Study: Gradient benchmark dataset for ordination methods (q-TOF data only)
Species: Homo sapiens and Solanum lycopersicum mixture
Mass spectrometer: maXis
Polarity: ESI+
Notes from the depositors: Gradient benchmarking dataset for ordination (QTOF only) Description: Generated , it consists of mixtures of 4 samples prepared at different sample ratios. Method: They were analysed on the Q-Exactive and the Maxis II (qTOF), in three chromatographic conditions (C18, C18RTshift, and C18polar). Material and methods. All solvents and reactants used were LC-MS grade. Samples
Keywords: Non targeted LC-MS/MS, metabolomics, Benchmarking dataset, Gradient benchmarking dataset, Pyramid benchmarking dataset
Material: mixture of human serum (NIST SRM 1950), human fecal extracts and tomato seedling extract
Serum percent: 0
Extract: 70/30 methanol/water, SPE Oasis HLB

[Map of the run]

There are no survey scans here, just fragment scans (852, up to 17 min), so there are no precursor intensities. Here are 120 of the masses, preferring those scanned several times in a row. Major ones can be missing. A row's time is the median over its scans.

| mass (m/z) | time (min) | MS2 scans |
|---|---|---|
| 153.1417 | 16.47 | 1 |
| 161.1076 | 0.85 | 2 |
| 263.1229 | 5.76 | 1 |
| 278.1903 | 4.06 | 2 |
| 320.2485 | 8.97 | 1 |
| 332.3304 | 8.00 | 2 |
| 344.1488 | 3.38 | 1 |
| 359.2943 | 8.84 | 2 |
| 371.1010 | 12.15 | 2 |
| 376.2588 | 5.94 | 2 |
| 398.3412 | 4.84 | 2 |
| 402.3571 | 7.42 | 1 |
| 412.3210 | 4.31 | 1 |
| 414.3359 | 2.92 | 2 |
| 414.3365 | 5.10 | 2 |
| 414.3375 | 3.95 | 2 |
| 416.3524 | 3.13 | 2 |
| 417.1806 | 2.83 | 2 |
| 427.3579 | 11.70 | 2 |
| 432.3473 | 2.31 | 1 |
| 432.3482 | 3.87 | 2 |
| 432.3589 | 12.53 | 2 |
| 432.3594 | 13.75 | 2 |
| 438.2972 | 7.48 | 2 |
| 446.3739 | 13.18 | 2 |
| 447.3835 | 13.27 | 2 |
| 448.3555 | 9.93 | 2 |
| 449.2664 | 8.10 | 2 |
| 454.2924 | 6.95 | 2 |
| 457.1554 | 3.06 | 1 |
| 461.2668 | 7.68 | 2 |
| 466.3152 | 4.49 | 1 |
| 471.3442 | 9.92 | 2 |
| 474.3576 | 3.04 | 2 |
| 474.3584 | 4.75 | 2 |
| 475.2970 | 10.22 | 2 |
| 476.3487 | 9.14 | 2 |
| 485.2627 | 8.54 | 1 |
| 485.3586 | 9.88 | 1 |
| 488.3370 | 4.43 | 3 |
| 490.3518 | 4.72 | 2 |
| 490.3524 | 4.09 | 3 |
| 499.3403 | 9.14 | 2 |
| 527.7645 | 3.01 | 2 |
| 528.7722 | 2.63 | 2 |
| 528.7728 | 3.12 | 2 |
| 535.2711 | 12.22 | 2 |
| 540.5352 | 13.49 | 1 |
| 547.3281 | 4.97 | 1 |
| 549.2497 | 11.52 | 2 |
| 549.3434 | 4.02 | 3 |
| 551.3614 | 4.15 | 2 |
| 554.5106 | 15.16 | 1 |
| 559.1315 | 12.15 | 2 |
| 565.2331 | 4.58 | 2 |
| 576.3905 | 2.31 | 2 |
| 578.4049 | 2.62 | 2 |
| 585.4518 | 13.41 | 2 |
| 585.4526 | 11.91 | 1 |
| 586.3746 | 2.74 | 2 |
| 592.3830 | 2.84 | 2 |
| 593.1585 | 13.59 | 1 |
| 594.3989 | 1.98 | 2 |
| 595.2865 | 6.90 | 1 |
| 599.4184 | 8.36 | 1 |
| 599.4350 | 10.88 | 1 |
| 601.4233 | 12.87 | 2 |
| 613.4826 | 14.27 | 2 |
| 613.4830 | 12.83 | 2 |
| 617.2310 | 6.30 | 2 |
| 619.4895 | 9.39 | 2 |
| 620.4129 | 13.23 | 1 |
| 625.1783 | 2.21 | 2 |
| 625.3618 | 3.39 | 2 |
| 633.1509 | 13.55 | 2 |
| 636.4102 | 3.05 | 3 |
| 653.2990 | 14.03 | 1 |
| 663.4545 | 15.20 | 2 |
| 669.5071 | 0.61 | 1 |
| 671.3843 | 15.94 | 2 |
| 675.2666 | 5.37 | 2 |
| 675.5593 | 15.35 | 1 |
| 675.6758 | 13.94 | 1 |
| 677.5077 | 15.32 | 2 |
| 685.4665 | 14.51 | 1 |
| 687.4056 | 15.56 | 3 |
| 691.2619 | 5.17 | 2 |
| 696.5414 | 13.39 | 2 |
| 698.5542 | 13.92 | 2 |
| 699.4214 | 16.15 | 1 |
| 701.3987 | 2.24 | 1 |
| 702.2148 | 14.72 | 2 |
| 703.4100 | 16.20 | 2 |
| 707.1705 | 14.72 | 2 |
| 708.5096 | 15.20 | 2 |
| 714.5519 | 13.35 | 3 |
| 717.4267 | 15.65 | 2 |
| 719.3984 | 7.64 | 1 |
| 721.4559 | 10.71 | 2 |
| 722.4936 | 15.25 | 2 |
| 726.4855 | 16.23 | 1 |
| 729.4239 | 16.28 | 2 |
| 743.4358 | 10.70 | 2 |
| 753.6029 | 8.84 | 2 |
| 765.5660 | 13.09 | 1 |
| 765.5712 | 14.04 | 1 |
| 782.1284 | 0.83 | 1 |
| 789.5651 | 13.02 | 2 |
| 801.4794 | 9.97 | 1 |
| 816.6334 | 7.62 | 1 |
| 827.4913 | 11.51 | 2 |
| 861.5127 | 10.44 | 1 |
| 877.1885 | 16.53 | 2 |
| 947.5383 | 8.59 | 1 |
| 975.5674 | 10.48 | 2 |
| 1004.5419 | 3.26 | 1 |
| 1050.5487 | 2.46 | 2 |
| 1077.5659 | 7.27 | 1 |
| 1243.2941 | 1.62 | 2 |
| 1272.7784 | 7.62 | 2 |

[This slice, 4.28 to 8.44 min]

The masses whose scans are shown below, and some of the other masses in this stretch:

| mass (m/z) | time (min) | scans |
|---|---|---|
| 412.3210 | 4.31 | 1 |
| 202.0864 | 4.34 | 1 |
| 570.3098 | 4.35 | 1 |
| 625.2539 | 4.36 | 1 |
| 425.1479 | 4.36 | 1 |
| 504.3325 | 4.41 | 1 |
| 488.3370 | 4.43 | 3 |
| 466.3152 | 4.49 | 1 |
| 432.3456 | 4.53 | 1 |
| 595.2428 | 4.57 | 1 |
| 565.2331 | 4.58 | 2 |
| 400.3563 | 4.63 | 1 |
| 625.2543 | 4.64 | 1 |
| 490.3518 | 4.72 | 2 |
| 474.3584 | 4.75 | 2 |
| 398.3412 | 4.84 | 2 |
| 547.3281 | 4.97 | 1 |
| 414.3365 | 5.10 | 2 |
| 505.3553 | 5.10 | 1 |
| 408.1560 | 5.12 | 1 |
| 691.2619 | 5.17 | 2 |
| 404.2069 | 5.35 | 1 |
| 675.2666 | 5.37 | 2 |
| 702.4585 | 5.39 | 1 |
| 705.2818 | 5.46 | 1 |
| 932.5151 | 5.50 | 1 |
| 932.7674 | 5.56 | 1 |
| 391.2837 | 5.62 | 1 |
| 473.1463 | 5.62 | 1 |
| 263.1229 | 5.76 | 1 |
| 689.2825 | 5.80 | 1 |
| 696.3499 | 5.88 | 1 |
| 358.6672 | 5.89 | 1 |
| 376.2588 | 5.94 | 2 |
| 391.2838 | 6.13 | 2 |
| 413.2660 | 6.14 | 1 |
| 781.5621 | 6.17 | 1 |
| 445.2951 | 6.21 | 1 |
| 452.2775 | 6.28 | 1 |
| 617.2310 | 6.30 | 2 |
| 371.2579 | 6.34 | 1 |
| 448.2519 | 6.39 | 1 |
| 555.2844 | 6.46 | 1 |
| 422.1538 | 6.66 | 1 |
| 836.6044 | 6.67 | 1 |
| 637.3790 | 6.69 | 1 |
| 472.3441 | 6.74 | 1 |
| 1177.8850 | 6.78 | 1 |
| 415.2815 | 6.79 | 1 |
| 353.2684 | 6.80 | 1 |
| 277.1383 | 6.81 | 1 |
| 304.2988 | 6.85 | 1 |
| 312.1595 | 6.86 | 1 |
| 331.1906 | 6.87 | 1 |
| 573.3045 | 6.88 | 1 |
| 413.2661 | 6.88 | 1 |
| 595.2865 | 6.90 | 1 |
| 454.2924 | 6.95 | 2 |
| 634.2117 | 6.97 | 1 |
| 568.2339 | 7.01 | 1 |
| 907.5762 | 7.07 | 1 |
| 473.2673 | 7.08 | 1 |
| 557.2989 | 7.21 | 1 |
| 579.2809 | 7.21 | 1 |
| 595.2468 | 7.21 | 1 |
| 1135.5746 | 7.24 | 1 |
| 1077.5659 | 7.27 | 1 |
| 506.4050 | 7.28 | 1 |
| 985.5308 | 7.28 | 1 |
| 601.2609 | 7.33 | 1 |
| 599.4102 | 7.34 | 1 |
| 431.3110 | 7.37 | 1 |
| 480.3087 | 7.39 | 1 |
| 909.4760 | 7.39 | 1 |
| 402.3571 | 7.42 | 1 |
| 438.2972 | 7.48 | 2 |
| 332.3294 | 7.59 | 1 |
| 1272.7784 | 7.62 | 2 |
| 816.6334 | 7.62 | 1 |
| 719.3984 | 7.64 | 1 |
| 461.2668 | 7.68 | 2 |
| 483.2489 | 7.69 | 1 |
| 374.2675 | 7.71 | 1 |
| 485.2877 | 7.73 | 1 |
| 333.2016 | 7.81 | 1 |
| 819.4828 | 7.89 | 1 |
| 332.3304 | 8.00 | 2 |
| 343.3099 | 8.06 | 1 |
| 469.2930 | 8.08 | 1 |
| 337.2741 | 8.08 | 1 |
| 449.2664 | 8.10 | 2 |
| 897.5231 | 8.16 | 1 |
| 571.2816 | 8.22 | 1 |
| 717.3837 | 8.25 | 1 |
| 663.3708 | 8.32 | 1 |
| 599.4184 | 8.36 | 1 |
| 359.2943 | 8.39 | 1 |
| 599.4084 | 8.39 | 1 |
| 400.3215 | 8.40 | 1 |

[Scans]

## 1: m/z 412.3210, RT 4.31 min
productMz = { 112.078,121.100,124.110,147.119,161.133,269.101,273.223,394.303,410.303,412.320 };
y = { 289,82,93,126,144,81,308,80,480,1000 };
Composition C27H42NO2+; not identified further.

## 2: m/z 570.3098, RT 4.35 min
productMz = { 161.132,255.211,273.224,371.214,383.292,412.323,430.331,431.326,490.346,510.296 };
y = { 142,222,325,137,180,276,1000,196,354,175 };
Likely formula C29H47NO8S ([M+H]+, ion C29H48NO8S+). (p = 0.90). Likely class: Steroids and steroid derivatives.
Fragment ions: 161.132 = C12H17+ | 255.211 = C19H27+ | 273.224 = C16H33OS+ | 383.292 = C26H39O2+ loss of C3H9NO6S | 430.331 = C27H44NO3+ loss of C2H4O5S

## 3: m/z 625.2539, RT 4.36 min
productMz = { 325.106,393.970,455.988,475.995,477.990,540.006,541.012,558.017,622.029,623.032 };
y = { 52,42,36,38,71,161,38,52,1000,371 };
Best ion formula, uncertain: C36H37N2O8+. Much of the strong signal is not assigned to this ion.

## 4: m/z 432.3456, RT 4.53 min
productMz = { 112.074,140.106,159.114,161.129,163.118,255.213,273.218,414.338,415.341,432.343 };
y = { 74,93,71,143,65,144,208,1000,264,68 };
Composition C27H46NO3+; not identified further. This scan alone may not settle the call.

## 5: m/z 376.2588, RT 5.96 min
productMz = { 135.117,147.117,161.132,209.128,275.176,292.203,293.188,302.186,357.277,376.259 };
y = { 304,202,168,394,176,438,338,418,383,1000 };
[M+H]+ of C21H33N3O3; a weak lead is CC(C)(C)C(=O)Nc1cc(NC(=O)C(C)(C)C)cc(NC(=O)C(C)(C)C)c1 or something close to it. (p = 0.51).
Fragment ions: 135.117 = C10H15+ | 147.117 = C11H15+ | 161.132 = C12H17+ | 209.128 = C11H17N2O2+ loss of C10H17NO | 275.176 = C16H23N2O2+ loss of C5H11NO | 293.188 = C19H23N3+• | 302.186 = C17H24N3O2+ loss of C4H10O | 376.259 = C21H34N3O3+ precursor
Chance of each structure for C21H33N3O3 [M+H]+: CC(C)(C)C(=O)Nc1cc(NC(=O)C(C)(C)C)cc(NC(=O)C(C)(C)C)c1: 0.30 | N-[3,5-bis(2-methylbutanoylamino)phenyl]-2-methylbutanamide, CCC(C)C(=O)Nc1cc(NC(=O)C(C)CC)cc(NC(=O)C(C)CC)c1: 0.04 | not listed: 0.66

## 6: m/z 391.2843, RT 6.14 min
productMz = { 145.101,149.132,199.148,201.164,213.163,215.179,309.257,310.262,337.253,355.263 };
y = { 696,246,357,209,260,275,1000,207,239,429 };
12-Ketolithocholic acid, C24H38O4, [M+H]+, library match (level 2). SMILES CC(CCC(=O)O)C1CCC2C3CCC4CC(O)CCC4(C)C3CC(=O)C12C No standard was run, so an isomer is possible. Class: Lipids and lipid-like molecules > Steroids and steroid derivatives.
Fragment ions: 145.101 = C11H13+ | 149.132 = C11H17+ | 199.148 = C15H19+ loss of C9H20O4 | 201.164 = C15H21+ loss of C9H18O4 | 213.163 = C16H21+ loss of C8H18O4 | 215.179 = C16H23+ loss of C8H16O4 | 309.257 = C23H33+ | 337.253 = C24H33O+ loss of 3 H2O | 355.263 = C24H35O2+ loss of 2 H2O

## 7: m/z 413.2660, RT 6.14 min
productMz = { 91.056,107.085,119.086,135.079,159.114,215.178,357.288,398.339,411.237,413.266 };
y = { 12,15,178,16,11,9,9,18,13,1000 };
Comes out with scan 6, and the two masses fit one molecule, C24H38O4, as [M+H]+ there and [M+Na]+ here. So this ion is probably C24H38NaO4+.
Fragment ions: 107.085 = C8H11+ | 119.086 = C9H11+ | 135.079 = C9H11O+ | 413.266 = C24H38NaO4+ precursor
Chance of each structure for C24H38O4 [M+Na]+: 3a,7k-chenodeoxy-cholic-acid, CC(CCC(=O)O)C1CCC2C3C(=O)CC4CC(O)CCC4(C)C3CCC12C: 0.10 | Apocholic acid, CC(CCC(=O)O)C1CCC2=C3CCC4CC(O)CCC4(C)C3CC(O)C21C: 0.06 | 12-Ketolithocholic acid, CC(CCC(=O)O)C1CCC2C3CCC4CC(O)CCC4(C)C3CC(=O)C12C: 0.06 | 7alpha-hydroxy-3-oxo-5beta-cholan-24-oate, CC(CCC(=O)O)C1CCC2C3C(O)CC4CC(=O)CCC4(C)C3CCC12C: 0.05 | not listed: 0.73

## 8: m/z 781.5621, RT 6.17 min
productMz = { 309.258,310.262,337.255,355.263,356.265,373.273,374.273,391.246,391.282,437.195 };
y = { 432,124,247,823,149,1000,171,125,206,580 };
Comes out with scan 6, and the two masses fit one molecule, C24H38O4, as [M+H]+ there and [2M+H]+ here. So this ion is probably C48H77O8+.
Fragment ions: 309.258 = C23H33+ | 355.263 = C24H35O2+ | 373.273 = C24H37O3+ | 391.246 = C23H35O5+ | 391.282 = C24H39O4+

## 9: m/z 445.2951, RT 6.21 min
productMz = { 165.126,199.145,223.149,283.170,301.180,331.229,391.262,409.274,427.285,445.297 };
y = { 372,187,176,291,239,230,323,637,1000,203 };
Likely formula C27H40O5 ([M+H]+, ion C27H41O5+). (p = 0.72).
Fragment ions: 165.126 = C11H17O+ | 223.149 = C17H19+ | 283.170 = C19H23O2+ loss of C8H18O3 | 301.180 = C19H25O3+ loss of C8H16O2 | 391.262 = C27H35O2+ loss of 3 H2O | 409.274 = C27H37O3+ loss of 2 H2O | 427.285 = C27H39O4+ loss of H2O | 445.297 = C27H41O5+ precursor
Chance of each structure for C27H40O5 [M+H]+: CC1CCC2(OC1)OC1CC3C4=C(CC(=O)C3(C)C1C2C)C1(C)CC(O)C(O)CC1CC4: 0.14 | Kammogenin, CC1CCC2(OC1)OC1CC3C4CC=C5CC(O)C(O)CC5(C)C4CC(=O)C3(C)C1C2C: 0.11 | Nummularogenin, CC1CCC2(OC1)OC1CC3C4CCC5CC(O)C(=O)CC5(C)C4CC(=O)C3(C)C1C2C: 0.04 | 9(11)-Dehydromanogenin, CC1CCC2(OC1)OC1CC3C4CCC5CC(O)C(O)CC5(C)C4=CC(=O)C3(C)C1C2C: 0.04 | not listed: 0.67

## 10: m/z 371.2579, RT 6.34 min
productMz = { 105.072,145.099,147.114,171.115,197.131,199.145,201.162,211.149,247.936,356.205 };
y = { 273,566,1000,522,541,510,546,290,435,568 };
Composition C24H35O3+; not identified further. Much of the strong signal is not assigned to this ion.

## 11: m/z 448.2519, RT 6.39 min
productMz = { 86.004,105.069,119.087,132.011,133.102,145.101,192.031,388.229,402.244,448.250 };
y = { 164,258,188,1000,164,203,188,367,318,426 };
Neutral losses: C2H4O2 to 388.229. Fragments with one fitting formula: 145.101 C11H13+.

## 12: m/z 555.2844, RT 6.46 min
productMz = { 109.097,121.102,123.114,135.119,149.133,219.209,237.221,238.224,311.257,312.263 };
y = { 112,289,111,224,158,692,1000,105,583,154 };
Fragments with one fitting formula: 149.133 C11H17+.

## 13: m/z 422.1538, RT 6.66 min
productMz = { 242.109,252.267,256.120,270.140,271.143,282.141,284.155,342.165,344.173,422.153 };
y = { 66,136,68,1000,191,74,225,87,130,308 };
[M+H]+ of C20H24FN3O4S; a weak lead is CC(C)c1nc(N(C)S(C)(=O)=O)nc(-c2ccc(F)cc2)c1C=CC1OCCO1 or something close to it. (p = 0.52).
Fragment ions: 270.140 = C16H17FN3+ loss of C4H8O4S | 284.155 = C17H19FN3+ loss of C3H6O4S | 344.173 = C19H24N2O4+• | 422.153 = C20H25FN3O4S+ precursor

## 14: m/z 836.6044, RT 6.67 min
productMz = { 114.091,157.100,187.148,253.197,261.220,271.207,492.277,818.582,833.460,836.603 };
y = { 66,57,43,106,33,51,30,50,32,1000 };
Not annotated.

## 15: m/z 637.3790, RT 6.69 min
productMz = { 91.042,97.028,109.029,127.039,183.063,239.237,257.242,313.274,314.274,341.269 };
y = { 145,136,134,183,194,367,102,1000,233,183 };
Best ion formula, uncertain: C31H57O13+.
Fragment ions: 97.028 = C5H5O2+ | 127.039 = C6H7O3+ | 239.237 = C16H31O+ | 313.274 = C19H37O3+ | 341.269 = C20H37O4+

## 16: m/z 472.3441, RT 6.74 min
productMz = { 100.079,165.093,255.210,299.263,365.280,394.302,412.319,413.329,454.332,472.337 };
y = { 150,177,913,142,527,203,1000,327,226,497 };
Best ion formula, uncertain: C29H46NO4+. This scan alone may not settle the call. (p = 0.77).
Fragment ions: 255.210 = C19H27+ | 412.319 = C27H42NO2+ loss of C2H4O2 | 413.329 = C27H43NO2+• | 454.332 = C29H44NO3+ loss of H2O | 472.337 = C29H46NO4+ precursor

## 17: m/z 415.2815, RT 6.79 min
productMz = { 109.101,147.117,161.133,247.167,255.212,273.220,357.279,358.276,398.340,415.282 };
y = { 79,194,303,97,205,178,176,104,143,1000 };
[M+Na]+ of C24H40O4; a weak lead is ChenoDeoxyCholic acid, CC(CCC(=O)O)C1CCC2C3C(O)CC4CC(O)CCC4(C)C3CCC12C or something close to it. (p = 0.65). Likely class: Steroids and steroid derivatives. This scan alone may not settle the call.
Fragment ions: 109.101 = C8H13+ | 147.117 = C11H15+ | 161.133 = C12H17+ | 247.167 = C14H24NaO2+ loss of C10H16O2 | 255.212 = C19H27+ | 273.220 = C19H29O+ loss of C5H11NaO3 | 357.279 = C24H37O2+ | 415.282 = C24H40NaO4+ precursor
Chance of each structure for C24H40O4 [M+Na]+: ChenoDeoxyCholic acid, CC(CCC(=O)O)C1CCC2C3C(O)CC4CC(O)CCC4(C)C3CCC12C: 0.10 | Deoxycholic acid, CC(CCC(=O)O)C1CCC2C3CCC4CC(O)CCC4(C)C3CC(O)C12C: 0.08 | Hyodeoxycholic acid, CC(CCC(=O)O)C1CCC2C3CC(O)C4CC(O)CCC4(C)C3CCC12C: 0.05 | Avideoxycholic acid, CC(CCC(=O)O)C1C(O)CC2C3CCC4CC(O)CCC4(C)C3CCC21C: 0.04 | not listed: 0.73

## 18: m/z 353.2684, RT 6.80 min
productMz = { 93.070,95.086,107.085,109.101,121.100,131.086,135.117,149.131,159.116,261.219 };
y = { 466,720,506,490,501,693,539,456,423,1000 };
Composition C21H37O4+; not identified further. (p = 1.00).
Fragment ions: 93.070 = C7H9+ | 95.086 = C7H11+ | 107.085 = C8H11+ | 109.101 = C8H13+ | 131.086 = C10H11+ | 135.117 = C10H15+ | 149.131 = C11H17+ | 159.116 = C12H15+

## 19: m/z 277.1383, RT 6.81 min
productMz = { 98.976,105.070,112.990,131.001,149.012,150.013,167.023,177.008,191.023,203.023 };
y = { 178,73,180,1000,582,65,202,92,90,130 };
Reads as calcium adduct ion (CaC11H27NO2S+). (p = 0.58)

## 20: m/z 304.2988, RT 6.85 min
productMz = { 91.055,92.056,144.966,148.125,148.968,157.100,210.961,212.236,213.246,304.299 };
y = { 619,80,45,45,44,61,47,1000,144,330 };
[M]+ of C21H38N; probably Benzododecinium, CCCCCCCCCCCC[N+](C)(C)Cc1ccccc1 or a near isomer. (p = 0.89). Likely class: Benzene and substituted derivatives. This scan alone may not settle the call.
Fragment ions: 212.236 = C14H30N+ loss of C7H8 | 304.299 = C21H38N+ precursor

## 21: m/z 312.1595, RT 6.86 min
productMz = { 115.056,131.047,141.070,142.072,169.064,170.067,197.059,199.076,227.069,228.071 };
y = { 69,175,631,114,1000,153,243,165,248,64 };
Candidate ion formulas, none certain: C19H22NO3+ 0.95. The first would be C19H21NO3 as [M+H]+. Under C19H22NO3+: assigned product ions: 227.069 C14H11O3+, 199.076 C13H11O2+, 197.059 C13H9O2+, 169.064 C12H9O+, 141.070 C11H9+.

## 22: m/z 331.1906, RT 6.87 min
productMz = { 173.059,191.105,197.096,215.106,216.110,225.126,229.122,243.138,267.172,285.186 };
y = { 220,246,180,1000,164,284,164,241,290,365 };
Tentatively Carnosol, CC(C)c1cc2c(c(O)c1O)C13CCCC(C)(C)C1CC2OC3=O (C20H26O4, [M+H]+). (p = 0.63).
Fragment ions: 173.059 = C11H9O2+ loss of C9H18O2 | 197.096 = C14H13O+ loss of C6H14O3 | 215.106 = C14H15O2+ loss of C6H12O2 | 225.126 = C16H17O+ loss of C4H10O3 | 229.122 = C15H17O2+ loss of C5H10O2 | 243.138 = C16H19O2+ loss of C4H8O2
Chance of each structure for C20H26O4 [M+H]+: Carnosol, CC(C)c1cc2c(c(O)c1O)C13CCCC(C)(C)C1CC2OC3=O: 0.63 | CC(C)c1cc2c(c(O)c1O)C1C3CCC(C)(C)C1CC2OC3=O: 0.05 | CC(C)c1cc(O)c2c(c1O)C1CC3C(C)(C)CCCC23C(=O)O1: 0.04 | CC(C)C1=CC(=O)C2=C(CCC3C(C)(C)CCCC23C(=O)O)C1=O: 0.03 | not listed: 0.25

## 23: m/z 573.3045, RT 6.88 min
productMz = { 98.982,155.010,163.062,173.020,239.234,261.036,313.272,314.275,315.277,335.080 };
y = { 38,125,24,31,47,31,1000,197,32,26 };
Likely the lipid LPI 16:0 (C25H49O12P, [M+H]+). (p = 0.89).
Fragment ions: 155.010 = C3H8O5P+ | 313.272 = C19H37O3+

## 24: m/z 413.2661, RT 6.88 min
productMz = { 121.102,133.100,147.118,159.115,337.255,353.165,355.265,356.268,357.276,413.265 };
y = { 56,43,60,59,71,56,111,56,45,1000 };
Composition C24H38NaO4+; not identified further.

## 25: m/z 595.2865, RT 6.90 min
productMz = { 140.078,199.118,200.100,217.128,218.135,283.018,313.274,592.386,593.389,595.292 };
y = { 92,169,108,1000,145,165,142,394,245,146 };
Appears at about the same time as scan 23, and the two masses fit one molecule, C25H49O12P, as [M+H]+ there and [M+Na]+ here. The ion is then C25H49NaO12P+.

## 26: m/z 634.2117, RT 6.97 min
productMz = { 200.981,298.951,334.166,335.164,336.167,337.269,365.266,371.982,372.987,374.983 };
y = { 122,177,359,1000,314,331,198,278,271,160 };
No annotation.

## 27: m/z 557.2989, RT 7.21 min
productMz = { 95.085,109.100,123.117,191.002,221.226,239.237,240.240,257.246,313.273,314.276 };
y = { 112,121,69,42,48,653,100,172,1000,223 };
Tentatively the lipid SQMG 16:0 (C25H48O11S, [M+H]+). (p = 0.66).
Fragment ions: 95.085 = C7H11+ | 109.100 = C8H13+ | 123.117 = C9H15+ | 221.226 = C16H29+ | 239.237 = C16H31O+ | 257.246 = C16H33O2+ | 313.273 = C19H37O3+

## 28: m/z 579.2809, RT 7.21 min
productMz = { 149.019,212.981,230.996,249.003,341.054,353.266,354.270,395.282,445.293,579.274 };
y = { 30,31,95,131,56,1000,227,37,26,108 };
Elutes with scan 27, and together they fit one molecule, C25H48O11S, as [M+H]+ there and [M+Na]+ here. Tentatively the lipid SQMG 16:0 (C25H48O11S, [M+Na]+). (p = 0.60).
Fragment ions: 230.996 = C8H7O6S+ | 341.054 = C11H17O10S+ | 353.266 = C19H38NaO4+ | 579.274 = C25H48NaO11S+ precursor

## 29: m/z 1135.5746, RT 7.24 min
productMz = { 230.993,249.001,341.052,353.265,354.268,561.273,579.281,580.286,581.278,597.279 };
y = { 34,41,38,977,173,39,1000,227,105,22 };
Comes out with scan 27, and together they fit one molecule, C25H48O11S, as [M+H]+ there and [2M+Na]+ here. The ion is then C50H96NaO22S2+.

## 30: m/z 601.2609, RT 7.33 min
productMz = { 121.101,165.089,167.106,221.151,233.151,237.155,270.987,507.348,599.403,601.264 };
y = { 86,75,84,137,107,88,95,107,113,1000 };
Best ion formula, uncertain: C30H42NaO11+.

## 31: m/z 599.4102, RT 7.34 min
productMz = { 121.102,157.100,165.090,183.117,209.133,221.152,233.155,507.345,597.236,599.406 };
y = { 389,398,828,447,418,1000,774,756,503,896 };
Composition C40H55O4+; not identified further. This scan alone may not settle the call.

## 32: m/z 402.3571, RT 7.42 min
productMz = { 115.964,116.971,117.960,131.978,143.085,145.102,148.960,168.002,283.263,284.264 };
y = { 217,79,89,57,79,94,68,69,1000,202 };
Best ion formula, uncertain: C23H48NO4+. (p = 0.53).
Fragment ions: 143.085 = C11H11+ | 283.263 = C18H35O2+ loss of C5H13NO2

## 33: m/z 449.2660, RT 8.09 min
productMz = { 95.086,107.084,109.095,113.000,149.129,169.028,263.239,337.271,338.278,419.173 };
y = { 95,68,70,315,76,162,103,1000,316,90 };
[M+H]+ of C22H41O7P; a weak lead is CCCCCC=CCC=CCCCCCCCC(=O)OCC(O)COP(=O)(O)OC or something close to it. This scan alone may not settle the call. (p = 0.59).
Fragment ions: 113.000 = CH6O4P+ | 337.271 = C21H37O3+ loss of CH5O4P

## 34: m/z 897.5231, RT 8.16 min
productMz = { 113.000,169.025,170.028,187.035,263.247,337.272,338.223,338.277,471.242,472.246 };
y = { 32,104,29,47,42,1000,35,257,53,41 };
Comes out with scan 33, and together they fit one molecule, C22H41O7P, as [M+H]+ there and [2M+H]+ here. That would make the ion C44H83O14P2+.
Fragment ions: 169.025 = C4H10O5P+ | 337.272 = C21H37O3+

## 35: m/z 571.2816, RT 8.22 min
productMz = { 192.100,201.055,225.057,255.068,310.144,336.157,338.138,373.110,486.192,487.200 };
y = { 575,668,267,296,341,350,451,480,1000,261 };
[M+H]+ of C34H38N2O6; a weak lead is O=C(C1C=CC(c2ccc3c(c2)OCO3)C(C=Cc2ccc3c(c2)OCO3)C1C(=O)N1CCCCC1)N1CCCCC1 or something close to it. (p = 0.51). Likely class: Benzodioxoles.
Fragment ions: 201.055 = C12H9O3+ | 310.144 = C19H20NO3+ | 336.157 = C21H22NO3+ | 338.138 = C20H20NO4+ | 486.192 = C29H28NO6+ loss of C5H11N | 487.200 = C32H27N2O3+
Chance of each structure for C34H38N2O6 [M+H]+: O=C(C1C=CC(c2ccc3c(c2)OCO3)C(C=Cc2ccc3c(c2)OCO3)C1C(=O)N1CCCCC1)N1CCCCC1: 0.15 | O=C(C1C=CC(c2ccc3c(c2)OCO3)C(C(=O)N2CCCCC2)C1C=Cc1ccc2c(c1)OCO2)N1CCCCC1: 0.13 | Pipercyclobutanamide A(rel), O=C(C=CC1C(C=Cc2ccc3c(c2)OCO3)C(C(=O)N2CCCCC2)C1c1ccc2c(c1)OCO2)N1CCCCC1: 0.05 | O=C(C=CC1C(c2ccc3c(c2)OCO3)C=CC(C(=O)N2CCCCC2)C1c1ccc2c(c1)OCO2)N1CCCCC1: 0.05 | O=C(C1C(C=Cc2ccc3c(c2)OCO3)C(C=Cc2ccc3c(c2)OCO3)C1C(=O)N1CCCCC1)N1CCCCC1: 0.03 | not listed: 0.59

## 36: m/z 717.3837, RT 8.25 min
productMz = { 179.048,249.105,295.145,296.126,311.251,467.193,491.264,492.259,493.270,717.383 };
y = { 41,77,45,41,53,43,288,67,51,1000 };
No annotation.

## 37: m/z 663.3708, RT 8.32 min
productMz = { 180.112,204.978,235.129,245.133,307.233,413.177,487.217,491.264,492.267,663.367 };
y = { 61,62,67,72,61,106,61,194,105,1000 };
Best ion formula, uncertain: C34H56NaO11+. This spectrum alone may not be enough to confirm it. (p = 0.57).
Fragment ions: 235.129 = C12H20NaO3+ | 413.177 = C18H30NaO9+ | 487.217 = C23H35O11+ loss of C11H21Na | 491.264 = C27H39O8+ | 492.267 = C25H41NaO8+• | 663.367 = C34H56NaO11+ precursor

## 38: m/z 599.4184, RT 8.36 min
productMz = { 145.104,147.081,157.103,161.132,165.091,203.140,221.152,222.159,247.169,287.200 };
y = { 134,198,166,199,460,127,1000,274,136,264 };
Fragments with one fitting formula: 165.091 C10H13O2+, 161.132 C12H17+.

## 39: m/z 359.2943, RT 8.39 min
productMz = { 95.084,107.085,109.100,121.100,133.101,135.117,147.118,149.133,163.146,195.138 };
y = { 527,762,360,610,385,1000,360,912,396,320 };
[M+H-H2O]+ of C24H40O3; a weak lead is Lithocholic acid, CC(CCC(=O)O)C1CCC2C3CCC4CC(O)CCC4(C)C3CCC12C or something close to it. (p = 0.54). Likely class: Steroids and steroid derivatives.
Fragment ions: 107.085 = C8H11+ | 109.100 = C8H13+ | 121.100 = C9H13+ | 133.101 = C10H13+ | 135.117 = C10H15+ | 147.118 = C11H15+ | 149.133 = C11H17+ | 195.138 = C12H19O2+ loss of C12H20
Chance of each structure for C24H40O3 [M+H-H2O]+: Lithocholic acid, CC(CCC(=O)O)C1CCC2C3CCC4CC(O)CCC4(C)C3CCC12C: 0.47 | CC(CCC(=O)O)C1CCC2C3CCC4CCCC(O)C4(C)C3CCC12C: 0.04 | CC(CCC1CCC2C3CCC4CC(O)CCC4(C)C3CCC12C)C(=O)O: 0.03 | not listed: 0.46

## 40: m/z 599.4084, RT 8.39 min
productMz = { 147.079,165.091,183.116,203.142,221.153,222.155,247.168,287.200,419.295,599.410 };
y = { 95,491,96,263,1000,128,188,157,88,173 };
Best ion formula, uncertain: C40H55O4+. (p = 0.76).
Fragment ions: 147.079 = C10H11O+ | 165.091 = C10H13O2+ | 183.116 = C14H15+ | 203.142 = C14H19O+ | 221.153 = C14H21O2+ | 247.168 = C16H23O2+ | 287.200 = C19H27O2+ | 419.295 = C29H39O2+ loss of C11H16O2 | 599.410 = C40H55O4+ precursor

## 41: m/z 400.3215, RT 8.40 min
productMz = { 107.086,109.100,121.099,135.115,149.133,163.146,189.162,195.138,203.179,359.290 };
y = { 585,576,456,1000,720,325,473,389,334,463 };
Composition C26H42NO2+; not identified further. (p = 0.95). Likely class: Steroids and steroid derivatives. This scan alone may not settle the call.
Fragment ions: 107.086 = C8H11+ | 109.100 = C8H13+ | 149.133 = C11H17+ | 189.162 = C14H21+ | 195.138 = C12H19O2+ | 203.179 = C15H23+ loss of C11H19NO2

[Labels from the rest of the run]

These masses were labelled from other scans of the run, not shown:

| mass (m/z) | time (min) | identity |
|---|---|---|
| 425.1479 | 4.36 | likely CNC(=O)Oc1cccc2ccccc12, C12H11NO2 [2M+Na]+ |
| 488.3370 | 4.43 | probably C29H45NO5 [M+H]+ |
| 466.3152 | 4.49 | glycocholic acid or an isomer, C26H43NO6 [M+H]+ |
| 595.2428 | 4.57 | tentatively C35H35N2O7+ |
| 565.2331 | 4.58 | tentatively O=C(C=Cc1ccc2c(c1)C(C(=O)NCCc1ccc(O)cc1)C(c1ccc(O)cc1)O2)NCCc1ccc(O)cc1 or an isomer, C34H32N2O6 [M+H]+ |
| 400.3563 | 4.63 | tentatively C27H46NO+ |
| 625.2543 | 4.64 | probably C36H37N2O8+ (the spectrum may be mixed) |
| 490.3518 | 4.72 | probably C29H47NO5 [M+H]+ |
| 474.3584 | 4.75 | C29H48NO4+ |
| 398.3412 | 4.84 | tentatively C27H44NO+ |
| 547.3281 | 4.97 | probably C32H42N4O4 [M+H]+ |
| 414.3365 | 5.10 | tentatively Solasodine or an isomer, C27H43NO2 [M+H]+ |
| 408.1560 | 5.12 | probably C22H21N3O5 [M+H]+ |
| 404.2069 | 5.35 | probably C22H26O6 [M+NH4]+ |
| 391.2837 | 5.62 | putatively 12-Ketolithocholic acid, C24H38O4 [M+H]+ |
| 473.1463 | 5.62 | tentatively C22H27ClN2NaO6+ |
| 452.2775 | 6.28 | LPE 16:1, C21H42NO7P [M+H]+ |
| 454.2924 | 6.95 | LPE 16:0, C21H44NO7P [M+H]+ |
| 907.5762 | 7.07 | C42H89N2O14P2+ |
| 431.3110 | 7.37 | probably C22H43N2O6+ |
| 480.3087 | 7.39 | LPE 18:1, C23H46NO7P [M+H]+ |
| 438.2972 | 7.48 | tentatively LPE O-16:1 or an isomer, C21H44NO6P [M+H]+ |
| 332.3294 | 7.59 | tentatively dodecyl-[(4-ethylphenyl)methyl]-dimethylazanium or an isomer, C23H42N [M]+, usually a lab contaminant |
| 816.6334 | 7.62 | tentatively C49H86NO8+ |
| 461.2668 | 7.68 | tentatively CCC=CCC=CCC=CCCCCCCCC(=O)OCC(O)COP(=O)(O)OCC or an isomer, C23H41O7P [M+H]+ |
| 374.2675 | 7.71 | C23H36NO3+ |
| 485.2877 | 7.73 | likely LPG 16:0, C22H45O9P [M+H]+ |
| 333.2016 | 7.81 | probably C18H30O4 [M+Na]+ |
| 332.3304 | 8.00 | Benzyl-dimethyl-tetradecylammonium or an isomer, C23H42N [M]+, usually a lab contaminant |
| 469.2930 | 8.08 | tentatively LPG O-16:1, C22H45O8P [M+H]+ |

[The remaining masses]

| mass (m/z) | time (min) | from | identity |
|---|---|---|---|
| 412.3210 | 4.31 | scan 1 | probably C27H42NO2+ |
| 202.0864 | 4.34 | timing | probably [M+H]+ of the molecule that gives 425.1479 (likely CNC(=O)Oc1cccc2ccccc12) |
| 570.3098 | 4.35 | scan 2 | probably C29H47NO8S [M+H]+ |
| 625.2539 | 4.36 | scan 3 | tentatively C36H37N2O8+ (the spectrum may be mixed) |
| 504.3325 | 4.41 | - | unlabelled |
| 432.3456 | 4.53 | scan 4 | probably C27H46NO3+ |
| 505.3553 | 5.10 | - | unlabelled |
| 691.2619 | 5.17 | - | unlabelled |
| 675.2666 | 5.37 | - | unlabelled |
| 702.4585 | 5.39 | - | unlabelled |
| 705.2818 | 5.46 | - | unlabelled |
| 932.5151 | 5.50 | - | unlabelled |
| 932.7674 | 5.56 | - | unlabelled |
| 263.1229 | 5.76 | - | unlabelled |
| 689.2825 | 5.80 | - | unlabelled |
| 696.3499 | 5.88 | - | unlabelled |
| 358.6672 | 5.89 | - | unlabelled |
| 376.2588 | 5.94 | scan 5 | tentatively CC(C)(C)C(=O)Nc1cc(NC(=O)C(C)(C)C)cc(NC(=O)C(C)(C)C)c1 or an isomer, C21H33N3O3 [M+H]+, usually a lab contaminant |
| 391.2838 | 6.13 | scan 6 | putatively 12-Ketolithocholic acid, C24H38O4 [M+H]+ |
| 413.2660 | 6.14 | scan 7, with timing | probably [M+Na]+ of the molecule that gives 391.2838 (putatively 12-Ketolithocholic acid) |
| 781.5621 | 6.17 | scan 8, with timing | probably [2M+H]+ of the molecule that gives 391.2838 (putatively 12-Ketolithocholic acid) |
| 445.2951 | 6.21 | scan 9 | probably C27H40O5 [M+H]+ |
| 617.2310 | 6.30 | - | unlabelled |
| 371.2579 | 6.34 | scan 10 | probably C24H35O3+ (the spectrum may be mixed) |
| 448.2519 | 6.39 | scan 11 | unlabelled |
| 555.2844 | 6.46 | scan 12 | unlabelled |
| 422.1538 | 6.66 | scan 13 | tentatively CC(C)c1nc(N(C)S(C)(=O)=O)nc(-c2ccc(F)cc2)c1C=CC1OCCO1 or an isomer, C20H24FN3O4S [M+H]+ |
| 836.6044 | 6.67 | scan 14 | unlabelled |
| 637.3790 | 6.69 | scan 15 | tentatively C31H57O13+ |
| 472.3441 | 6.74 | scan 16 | tentatively C29H46NO4+ |
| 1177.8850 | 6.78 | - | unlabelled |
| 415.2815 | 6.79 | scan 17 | tentatively ChenoDeoxyCholic acid or an isomer, C24H40O4 [M+Na]+ |
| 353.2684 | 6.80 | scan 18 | C21H37O4+ |
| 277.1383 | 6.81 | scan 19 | probably a calcium adduct ion |
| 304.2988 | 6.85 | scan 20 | likely Benzododecinium or an isomer, C21H38N [M]+, usually a lab contaminant |
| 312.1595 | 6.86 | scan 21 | unlabelled |
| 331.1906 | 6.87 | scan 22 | tentatively Carnosol, C20H26O4 [M+H]+ |
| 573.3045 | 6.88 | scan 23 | likely LPI 16:0, C25H49O12P [M+H]+ |
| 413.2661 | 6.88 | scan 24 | probably C24H38NaO4+ |
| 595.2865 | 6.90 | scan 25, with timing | probably [M+Na]+ of the molecule that gives 573.3045 (likely LPI 16:0) |
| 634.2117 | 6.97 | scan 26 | unlabelled |
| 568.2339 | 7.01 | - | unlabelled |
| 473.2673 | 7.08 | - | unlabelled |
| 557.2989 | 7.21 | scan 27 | tentatively SQMG 16:0, C25H48O11S [M+H]+ |
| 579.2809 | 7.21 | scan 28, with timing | probably [M+Na]+ of the molecule that gives 557.2989 (tentatively SQMG 16:0) |
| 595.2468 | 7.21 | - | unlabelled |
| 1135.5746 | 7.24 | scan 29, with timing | probably [2M+Na]+ of the molecule that gives 557.2989 (tentatively SQMG 16:0) |
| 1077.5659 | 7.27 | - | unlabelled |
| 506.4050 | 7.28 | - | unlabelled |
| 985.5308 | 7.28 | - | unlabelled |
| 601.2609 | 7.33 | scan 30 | tentatively C30H42NaO11+ |
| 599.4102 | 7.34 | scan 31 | probably C40H55O4+ |
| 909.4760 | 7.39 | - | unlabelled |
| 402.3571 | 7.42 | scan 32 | tentatively C23H48NO4+ |
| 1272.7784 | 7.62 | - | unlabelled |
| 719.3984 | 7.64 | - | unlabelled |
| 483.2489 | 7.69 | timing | probably [M+Na]+ of the molecule that gives 461.2668 (tentatively CCC=CCC=CCC=CCCCCCCCC(=O)OCC(O)COP(=O)(O)OCC or an isomer) |
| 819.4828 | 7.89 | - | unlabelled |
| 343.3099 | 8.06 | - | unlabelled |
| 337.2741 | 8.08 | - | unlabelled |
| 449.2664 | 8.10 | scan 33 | tentatively CCCCCC=CCC=CCCCCCCCC(=O)OCC(O)COP(=O)(O)OC or an isomer, C22H41O7P [M+H]+ |
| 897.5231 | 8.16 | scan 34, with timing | probably [2M+H]+ of the molecule that gives 449.2664 (tentatively CCCCCC=CCC=CCCCCCCCC(=O)OCC(O)COP(=O)(O)OC or an isomer) |
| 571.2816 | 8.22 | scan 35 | tentatively O=C(C1C=CC(c2ccc3c(c2)OCO3)C(C=Cc2ccc3c(c2)OCO3)C1C(=O)N1CCCCC1)N1CCCCC1 or an isomer, C34H38N2O6 [M+H]+ |
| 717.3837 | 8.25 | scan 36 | unlabelled |
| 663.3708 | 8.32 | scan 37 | tentatively C34H56NaO11+ |
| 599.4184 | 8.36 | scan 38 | unlabelled |
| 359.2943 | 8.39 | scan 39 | tentatively Lithocholic acid or an isomer, C24H40O3 [M+H-H2O]+ |
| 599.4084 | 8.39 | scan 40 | tentatively C40H55O4+ |
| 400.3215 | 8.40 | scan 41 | probably C26H42NO2+ |

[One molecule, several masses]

- At 4.36 min, 2 masses probably come from one molecule, likely CNC(=O)Oc1cccc2ccccc12 (C12H11NO2): 425.1479 [2M+Na]+ and 202.0864 [M+H]+.
- At 6.13 min, 3 masses probably come from one molecule, putatively 12-Ketolithocholic acid (C24H38O4): 391.2838 [M+H]+, 413.2660 [M+Na]+ and 781.5621 [2M+H]+.
- At 6.88 min, 2 masses probably come from one molecule, likely LPI 16:0 (C25H49O12P): 573.3045 [M+H]+ and 595.2865 [M+Na]+.
- At 7.21 min, 3 masses probably come from one molecule, tentatively SQMG 16:0 (C25H48O11S): 557.2989 [M+H]+, 579.2809 [M+Na]+ and 1135.5746 [2M+Na]+.
- At 7.68 min, 2 masses probably come from one molecule, tentatively CCC=CCC=CCC=CCCCCCCCC(=O)OCC(O)COP(=O)(O)OCC or an isomer (C23H41O7P): 461.2668 [M+H]+ and 483.2489 [M+Na]+.
- At 8.10 min, 2 masses probably come from one molecule, tentatively CCCCCC=CCC=CCCCCCCCC(=O)OCC(O)COP(=O)(O)OC or an isomer (C22H41O7P): 449.2664 [M+H]+ and 897.5231 [2M+H]+.